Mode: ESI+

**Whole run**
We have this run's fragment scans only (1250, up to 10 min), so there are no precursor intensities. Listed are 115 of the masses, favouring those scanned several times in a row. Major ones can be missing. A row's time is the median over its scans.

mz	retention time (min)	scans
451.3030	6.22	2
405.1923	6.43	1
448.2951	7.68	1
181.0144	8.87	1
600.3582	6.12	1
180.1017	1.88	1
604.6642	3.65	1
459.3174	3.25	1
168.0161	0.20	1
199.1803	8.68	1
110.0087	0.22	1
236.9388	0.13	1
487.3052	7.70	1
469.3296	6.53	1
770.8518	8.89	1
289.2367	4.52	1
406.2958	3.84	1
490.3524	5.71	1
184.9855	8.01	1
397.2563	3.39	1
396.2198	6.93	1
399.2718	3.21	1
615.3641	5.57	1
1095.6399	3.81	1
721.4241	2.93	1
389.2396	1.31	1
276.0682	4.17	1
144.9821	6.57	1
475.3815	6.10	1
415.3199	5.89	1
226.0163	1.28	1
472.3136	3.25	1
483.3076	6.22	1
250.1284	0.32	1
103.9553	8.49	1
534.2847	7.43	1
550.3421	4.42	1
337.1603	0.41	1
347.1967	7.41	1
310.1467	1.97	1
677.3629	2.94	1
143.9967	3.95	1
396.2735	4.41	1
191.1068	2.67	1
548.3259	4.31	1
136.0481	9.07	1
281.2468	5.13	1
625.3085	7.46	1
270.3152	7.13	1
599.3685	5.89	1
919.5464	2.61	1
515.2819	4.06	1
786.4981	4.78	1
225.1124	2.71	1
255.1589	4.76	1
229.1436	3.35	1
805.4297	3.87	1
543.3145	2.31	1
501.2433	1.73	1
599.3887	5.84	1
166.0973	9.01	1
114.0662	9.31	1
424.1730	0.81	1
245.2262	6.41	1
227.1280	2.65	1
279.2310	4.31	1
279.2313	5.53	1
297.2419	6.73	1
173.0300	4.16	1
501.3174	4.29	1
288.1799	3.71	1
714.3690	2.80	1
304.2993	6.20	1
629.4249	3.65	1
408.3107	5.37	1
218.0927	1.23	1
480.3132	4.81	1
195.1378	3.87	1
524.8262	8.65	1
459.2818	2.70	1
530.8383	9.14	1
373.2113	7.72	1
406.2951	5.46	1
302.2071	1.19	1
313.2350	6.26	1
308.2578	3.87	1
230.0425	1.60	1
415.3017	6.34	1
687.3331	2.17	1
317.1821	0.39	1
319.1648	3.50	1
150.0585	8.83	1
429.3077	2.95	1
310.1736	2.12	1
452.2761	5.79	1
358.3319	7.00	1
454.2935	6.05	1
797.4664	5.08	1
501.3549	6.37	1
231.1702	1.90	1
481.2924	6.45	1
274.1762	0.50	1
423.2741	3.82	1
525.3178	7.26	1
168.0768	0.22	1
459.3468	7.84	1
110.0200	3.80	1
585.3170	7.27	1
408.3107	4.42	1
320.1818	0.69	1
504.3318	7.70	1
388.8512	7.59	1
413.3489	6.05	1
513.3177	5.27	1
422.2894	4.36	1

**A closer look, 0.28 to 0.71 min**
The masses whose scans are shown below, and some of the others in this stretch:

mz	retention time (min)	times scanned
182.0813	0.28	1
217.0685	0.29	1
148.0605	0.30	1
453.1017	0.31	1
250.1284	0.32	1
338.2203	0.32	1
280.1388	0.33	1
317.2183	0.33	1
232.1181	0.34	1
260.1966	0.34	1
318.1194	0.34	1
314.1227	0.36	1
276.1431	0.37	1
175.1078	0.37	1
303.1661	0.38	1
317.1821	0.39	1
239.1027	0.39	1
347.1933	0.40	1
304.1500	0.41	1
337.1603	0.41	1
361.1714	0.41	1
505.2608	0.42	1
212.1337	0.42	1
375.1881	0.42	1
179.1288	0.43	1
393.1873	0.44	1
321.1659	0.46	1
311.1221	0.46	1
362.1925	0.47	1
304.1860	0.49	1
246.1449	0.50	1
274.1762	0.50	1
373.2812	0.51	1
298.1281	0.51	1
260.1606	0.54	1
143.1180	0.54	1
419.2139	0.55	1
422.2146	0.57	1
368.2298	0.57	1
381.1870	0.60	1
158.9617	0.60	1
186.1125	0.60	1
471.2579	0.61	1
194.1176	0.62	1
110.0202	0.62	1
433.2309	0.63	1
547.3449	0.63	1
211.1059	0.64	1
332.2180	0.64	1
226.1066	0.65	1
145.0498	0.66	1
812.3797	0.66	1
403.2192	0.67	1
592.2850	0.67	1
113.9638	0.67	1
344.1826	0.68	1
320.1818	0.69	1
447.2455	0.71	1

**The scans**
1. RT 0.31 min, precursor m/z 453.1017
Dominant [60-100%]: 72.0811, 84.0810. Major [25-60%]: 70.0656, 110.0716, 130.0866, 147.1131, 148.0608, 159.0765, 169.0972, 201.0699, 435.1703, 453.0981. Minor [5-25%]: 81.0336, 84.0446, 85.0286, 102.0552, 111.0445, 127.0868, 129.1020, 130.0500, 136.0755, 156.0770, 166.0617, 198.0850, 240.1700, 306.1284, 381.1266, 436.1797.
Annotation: Formula candidates: C14H22N4O11P+ 0.37. Small ions: 147.1131 C6H15N2O2+, 130.0866 C6H12NO2+, 84.0810 C5H10N+, 72.0811 C4H10N+, 70.0656 C4H8N+. Possible markers: 84.0810 (lysine or pipecolate immonium), 70.0656 (proline immonium).

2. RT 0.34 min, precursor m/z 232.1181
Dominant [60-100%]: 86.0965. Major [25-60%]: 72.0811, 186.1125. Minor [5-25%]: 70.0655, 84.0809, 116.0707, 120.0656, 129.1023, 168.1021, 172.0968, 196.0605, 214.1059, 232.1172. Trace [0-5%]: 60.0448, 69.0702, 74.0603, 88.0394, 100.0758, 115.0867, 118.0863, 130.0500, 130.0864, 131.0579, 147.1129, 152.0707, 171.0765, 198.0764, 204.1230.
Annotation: The ion is C10H18NO5+.

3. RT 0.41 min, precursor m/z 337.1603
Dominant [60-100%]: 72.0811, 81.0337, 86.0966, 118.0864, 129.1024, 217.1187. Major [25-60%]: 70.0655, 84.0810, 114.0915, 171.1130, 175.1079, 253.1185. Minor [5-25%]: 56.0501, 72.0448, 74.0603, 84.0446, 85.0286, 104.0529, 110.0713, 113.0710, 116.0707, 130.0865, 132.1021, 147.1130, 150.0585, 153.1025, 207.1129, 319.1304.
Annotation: Ion C13H25N2O8+, likely [M+H]+ of C13H24N2O8; structure open.

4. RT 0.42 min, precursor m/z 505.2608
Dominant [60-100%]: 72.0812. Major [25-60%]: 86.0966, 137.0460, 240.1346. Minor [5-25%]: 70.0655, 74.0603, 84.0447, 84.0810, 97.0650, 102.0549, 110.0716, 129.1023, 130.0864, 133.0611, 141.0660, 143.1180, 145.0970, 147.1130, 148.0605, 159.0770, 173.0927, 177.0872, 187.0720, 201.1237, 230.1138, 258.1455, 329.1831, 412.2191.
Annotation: Small ions: 137.0460 C5H5N4O+, 129.1023 C6H13N2O+, 86.0966 C5H12N+, 84.0810 C5H10N+, 72.0812 C4H10N+. Possible markers: 86.0966 (leucine or isoleucine immonium), 84.0810 (lysine or pipecolate immonium).

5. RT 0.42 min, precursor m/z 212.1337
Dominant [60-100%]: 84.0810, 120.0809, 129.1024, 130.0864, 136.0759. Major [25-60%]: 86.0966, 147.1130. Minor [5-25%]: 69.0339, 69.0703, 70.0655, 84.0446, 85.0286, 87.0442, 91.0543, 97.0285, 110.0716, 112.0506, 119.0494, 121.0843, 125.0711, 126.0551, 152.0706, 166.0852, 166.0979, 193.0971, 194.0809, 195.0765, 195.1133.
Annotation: Unassigned.

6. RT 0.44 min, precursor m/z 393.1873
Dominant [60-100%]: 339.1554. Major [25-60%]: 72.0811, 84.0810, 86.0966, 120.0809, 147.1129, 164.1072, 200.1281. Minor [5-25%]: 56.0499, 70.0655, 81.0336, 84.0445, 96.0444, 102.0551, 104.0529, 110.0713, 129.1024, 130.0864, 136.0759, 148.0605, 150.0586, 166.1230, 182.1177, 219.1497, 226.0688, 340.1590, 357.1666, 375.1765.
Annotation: Ion C16H29N2O9+, likely [M+H]+ of C16H28N2O9; structure open.

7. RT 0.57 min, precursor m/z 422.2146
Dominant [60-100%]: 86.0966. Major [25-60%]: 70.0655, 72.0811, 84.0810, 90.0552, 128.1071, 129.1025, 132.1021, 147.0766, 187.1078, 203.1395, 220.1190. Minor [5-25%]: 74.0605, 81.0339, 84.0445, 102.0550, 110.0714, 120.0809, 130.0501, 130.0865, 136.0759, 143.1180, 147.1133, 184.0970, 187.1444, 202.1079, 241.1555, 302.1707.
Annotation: Small ions: 147.0766 C5H11N2O3+, 132.1021 C6H14NO2+, 86.0966 C5H12N+, 84.0810 C5H10N+, 70.0655 C4H8N+. Possible markers: 86.0966 (leucine or isoleucine immonium), 84.0810 (lysine or pipecolate immonium), 70.0655 (proline immonium).

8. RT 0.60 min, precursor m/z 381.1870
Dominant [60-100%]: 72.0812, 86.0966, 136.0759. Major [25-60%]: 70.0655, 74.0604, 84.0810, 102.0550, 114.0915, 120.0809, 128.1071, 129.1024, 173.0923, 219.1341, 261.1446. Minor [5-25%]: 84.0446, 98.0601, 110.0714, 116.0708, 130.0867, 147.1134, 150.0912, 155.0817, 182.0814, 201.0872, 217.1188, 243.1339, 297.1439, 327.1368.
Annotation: Ion C15H29N2O9+, likely [M+H]+ of C15H28N2O9; structure open.

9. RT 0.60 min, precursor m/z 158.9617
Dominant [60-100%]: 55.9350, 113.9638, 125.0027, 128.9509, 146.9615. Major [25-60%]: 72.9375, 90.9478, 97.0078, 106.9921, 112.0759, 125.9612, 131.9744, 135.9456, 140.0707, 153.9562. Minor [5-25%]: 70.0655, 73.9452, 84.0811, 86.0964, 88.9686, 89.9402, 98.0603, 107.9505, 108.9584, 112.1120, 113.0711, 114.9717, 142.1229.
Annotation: Likely salt cluster ion.

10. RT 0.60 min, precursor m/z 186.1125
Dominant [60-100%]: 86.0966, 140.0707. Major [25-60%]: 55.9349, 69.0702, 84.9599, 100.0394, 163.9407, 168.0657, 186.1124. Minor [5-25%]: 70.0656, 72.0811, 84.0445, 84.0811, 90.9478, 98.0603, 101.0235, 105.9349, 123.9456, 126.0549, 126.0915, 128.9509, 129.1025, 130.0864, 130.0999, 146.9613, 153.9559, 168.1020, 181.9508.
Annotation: Ion formula probably C9H16NO3+.

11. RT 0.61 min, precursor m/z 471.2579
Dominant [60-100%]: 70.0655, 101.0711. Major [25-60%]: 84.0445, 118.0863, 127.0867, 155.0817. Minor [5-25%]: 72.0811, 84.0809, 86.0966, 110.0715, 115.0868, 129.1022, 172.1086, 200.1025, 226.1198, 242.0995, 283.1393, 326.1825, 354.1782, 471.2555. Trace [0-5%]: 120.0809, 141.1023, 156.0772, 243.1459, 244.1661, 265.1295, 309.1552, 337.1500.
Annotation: Ion C20H35N6O7+, likely [M+H]+ of C20H34N6O7; structure open.
Possible structures for C20H34N6O7 [M+H]+ (probability): 0.12 CC(NC(=O)C(CCC(N)=O)NC(=O)C1CCCN1C(=O)CN)C(=O)NC(C(=O)O)C(C)C (in silico) | 0.88 something else

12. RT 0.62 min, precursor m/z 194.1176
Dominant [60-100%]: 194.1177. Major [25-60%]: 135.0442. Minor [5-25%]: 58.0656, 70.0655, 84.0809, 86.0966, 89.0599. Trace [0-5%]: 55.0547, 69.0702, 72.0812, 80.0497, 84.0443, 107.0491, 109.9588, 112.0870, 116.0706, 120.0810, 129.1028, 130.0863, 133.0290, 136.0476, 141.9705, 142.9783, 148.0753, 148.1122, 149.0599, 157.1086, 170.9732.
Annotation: Ion C11H16NO2+, likely [M+H]+ of C11H15NO2; structure open.

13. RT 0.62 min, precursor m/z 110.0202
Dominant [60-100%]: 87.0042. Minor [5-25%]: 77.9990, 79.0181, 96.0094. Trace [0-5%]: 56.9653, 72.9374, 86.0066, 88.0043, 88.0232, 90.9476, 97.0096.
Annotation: Likely inorganic or metal-containing ion.

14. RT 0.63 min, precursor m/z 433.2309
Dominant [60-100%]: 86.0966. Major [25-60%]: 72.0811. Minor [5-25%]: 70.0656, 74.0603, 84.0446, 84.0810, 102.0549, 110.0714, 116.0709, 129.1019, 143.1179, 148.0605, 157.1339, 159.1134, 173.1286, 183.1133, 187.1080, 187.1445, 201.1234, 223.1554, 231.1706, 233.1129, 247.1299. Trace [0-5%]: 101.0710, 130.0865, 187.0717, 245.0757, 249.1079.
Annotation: Ion C18H33N4O8+, likely [M+H]+ of C18H32N4O8; structure open.

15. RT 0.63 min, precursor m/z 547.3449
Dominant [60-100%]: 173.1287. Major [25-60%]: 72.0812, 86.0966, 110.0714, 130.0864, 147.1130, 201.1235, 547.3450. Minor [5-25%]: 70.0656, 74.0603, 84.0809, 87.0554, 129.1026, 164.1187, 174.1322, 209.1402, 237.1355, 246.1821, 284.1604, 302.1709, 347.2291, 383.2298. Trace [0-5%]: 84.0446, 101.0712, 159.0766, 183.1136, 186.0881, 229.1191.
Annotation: Ion formula probably C24H47N6O8+.

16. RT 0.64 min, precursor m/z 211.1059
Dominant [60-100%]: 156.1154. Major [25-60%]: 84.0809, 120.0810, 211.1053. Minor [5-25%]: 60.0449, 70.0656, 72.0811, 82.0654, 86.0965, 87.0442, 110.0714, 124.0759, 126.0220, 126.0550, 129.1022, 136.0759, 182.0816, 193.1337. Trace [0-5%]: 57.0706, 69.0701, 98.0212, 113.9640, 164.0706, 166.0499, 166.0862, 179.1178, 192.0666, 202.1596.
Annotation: Ion formula probably C8H16N2NaO3+. Another ion of the same compound would help confirm this.

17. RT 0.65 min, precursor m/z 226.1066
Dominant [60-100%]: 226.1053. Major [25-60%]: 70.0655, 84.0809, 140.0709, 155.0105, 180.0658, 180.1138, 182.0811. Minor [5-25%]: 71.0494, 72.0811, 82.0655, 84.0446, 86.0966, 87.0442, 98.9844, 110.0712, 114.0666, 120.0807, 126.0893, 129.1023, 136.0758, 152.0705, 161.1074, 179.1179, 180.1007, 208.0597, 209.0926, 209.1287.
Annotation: Precursor loses CH2O2 to 180.1007, C2H6O to 180.0658. Small ions: 140.0709 C7H10NO2+, 136.0758 C8H10NO+, 87.0442 C4H7O2+, 84.0809 C5H10N+, 70.0655 C4H8N+. Possible markers: 136.0758 (tyrosine immonium), 84.0809 (lysine or pipecolate immonium), 70.0655 (proline immonium).

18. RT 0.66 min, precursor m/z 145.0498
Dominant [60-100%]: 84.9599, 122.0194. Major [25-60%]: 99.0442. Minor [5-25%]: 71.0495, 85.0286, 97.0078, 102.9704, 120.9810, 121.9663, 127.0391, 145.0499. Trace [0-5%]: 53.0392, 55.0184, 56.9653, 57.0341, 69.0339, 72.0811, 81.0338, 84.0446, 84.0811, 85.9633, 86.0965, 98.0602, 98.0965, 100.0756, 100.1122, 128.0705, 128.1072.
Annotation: Ion formula probably C6H9O4+. Some main peaks are unassigned, so the spectrum may be mixed.

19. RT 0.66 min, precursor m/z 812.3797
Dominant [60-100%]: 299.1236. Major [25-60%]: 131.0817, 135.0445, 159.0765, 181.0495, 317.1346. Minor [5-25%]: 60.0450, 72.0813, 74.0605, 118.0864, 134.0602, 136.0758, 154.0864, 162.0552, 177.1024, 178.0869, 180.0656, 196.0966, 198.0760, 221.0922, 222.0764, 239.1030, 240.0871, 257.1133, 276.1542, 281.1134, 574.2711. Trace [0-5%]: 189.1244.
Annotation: Small ions: 159.0765 C6H11N2O3+, 154.0864 C8H12NO2+, 131.0817 C5H11N2O2+, 118.0864 C5H12NO2+, 74.0605 C3H8NO+.

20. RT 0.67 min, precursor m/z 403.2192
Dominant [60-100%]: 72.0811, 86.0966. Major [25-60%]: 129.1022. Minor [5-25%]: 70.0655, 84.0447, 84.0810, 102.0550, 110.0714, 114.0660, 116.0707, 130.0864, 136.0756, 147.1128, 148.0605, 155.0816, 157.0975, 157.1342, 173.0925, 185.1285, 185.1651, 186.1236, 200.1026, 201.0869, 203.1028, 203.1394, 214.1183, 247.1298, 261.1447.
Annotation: Ion formula probably C17H31N4O7+.

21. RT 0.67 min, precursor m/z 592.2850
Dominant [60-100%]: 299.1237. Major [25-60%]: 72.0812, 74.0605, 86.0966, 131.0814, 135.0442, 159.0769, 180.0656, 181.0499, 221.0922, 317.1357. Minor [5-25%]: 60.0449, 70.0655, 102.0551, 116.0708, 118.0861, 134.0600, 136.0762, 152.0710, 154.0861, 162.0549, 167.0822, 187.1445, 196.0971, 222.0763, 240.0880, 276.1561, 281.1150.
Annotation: Small ions: 159.0769 C6H11N2O3+, 131.0814 C5H11N2O2+, 86.0966 C5H12N+, 74.0605 C3H8NO+, 72.0812 C4H10N+. Possible markers: 86.0966 (leucine or isoleucine immonium).

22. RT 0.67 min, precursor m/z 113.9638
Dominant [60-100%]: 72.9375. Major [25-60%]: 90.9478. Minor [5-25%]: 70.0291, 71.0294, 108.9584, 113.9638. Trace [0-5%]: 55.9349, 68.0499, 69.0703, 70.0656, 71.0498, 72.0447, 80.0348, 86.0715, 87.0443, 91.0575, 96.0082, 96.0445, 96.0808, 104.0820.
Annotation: Likely iron adduct ion: FeC2H4NO+.

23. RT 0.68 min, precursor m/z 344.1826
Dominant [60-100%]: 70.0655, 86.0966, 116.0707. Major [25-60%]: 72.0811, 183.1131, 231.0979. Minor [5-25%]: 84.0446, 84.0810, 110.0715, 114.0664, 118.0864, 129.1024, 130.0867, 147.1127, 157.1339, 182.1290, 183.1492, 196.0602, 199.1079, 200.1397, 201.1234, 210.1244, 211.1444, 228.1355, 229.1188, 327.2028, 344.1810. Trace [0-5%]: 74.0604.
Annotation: Ion formula probably C15H26N3O6+. A better scan would help confirm this.

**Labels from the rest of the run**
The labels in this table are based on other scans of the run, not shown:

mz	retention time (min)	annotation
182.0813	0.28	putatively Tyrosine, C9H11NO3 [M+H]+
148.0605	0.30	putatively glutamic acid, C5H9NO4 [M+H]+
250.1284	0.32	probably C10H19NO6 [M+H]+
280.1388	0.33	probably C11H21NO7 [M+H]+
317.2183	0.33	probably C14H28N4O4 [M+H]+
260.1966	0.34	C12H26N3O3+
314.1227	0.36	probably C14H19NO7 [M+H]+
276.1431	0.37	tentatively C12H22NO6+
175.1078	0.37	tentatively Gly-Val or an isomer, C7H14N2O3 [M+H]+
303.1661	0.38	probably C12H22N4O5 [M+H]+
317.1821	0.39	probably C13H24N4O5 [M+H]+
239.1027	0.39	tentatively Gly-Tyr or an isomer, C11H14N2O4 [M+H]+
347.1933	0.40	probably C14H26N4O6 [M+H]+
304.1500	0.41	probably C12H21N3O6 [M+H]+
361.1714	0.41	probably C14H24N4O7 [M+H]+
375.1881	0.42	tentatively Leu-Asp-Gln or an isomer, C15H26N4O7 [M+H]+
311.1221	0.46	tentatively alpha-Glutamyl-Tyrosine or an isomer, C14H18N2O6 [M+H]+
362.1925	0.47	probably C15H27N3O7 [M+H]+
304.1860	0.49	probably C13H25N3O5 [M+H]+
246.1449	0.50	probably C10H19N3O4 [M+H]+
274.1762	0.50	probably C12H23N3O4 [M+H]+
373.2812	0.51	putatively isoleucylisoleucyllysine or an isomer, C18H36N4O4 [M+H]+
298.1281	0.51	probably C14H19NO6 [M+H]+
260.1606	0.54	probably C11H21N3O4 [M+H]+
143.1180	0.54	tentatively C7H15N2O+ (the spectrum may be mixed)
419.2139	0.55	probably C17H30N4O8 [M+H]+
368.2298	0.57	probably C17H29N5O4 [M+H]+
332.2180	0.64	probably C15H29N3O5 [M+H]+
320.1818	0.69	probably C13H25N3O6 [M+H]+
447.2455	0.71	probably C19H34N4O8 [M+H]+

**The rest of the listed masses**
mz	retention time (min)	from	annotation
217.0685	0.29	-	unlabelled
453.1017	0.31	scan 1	unlabelled
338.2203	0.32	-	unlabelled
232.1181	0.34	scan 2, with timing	probably [M+H-H2O]+ of the molecule that gives 250.1284 (C10H19NO6)
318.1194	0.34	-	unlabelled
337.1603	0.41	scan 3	probably C13H24N2O8 [M+H]+
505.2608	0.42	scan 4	unlabelled
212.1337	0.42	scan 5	unlabelled
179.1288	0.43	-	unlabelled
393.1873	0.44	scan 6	probably C16H28N2O9 [M+H]+
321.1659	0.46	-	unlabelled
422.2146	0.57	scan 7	unlabelled
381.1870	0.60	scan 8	probably C15H28N2O9 [M+H]+
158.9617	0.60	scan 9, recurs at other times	probably a salt cluster ion (perhaps background, or a peak's tail)
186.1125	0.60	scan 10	tentatively C9H16NO3+
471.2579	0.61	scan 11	probably C20H34N6O7 [M+H]+
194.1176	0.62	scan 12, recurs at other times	probably C11H15NO2 [M+H]+ (perhaps background, or a peak's tail)
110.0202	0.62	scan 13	probably an inorganic or metal-containing ion
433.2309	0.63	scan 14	probably C18H32N4O8 [M+H]+
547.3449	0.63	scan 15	tentatively C24H47N6O8+
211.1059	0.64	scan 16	tentatively C8H16N2NaO3+
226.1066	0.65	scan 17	unlabelled
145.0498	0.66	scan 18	tentatively C6H9O4+ (the spectrum may be mixed)
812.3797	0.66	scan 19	unlabelled
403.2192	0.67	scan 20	tentatively C17H31N4O7+
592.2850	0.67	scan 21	unlabelled
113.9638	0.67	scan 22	probably an iron adduct ion
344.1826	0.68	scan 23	tentatively C15H26N3O6+

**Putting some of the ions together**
- At 0.32 min, 2 masses probably come from one molecule, C10H19NO6: 250.1284 [M+H]+ and 232.1181 [M+H-H2O]+.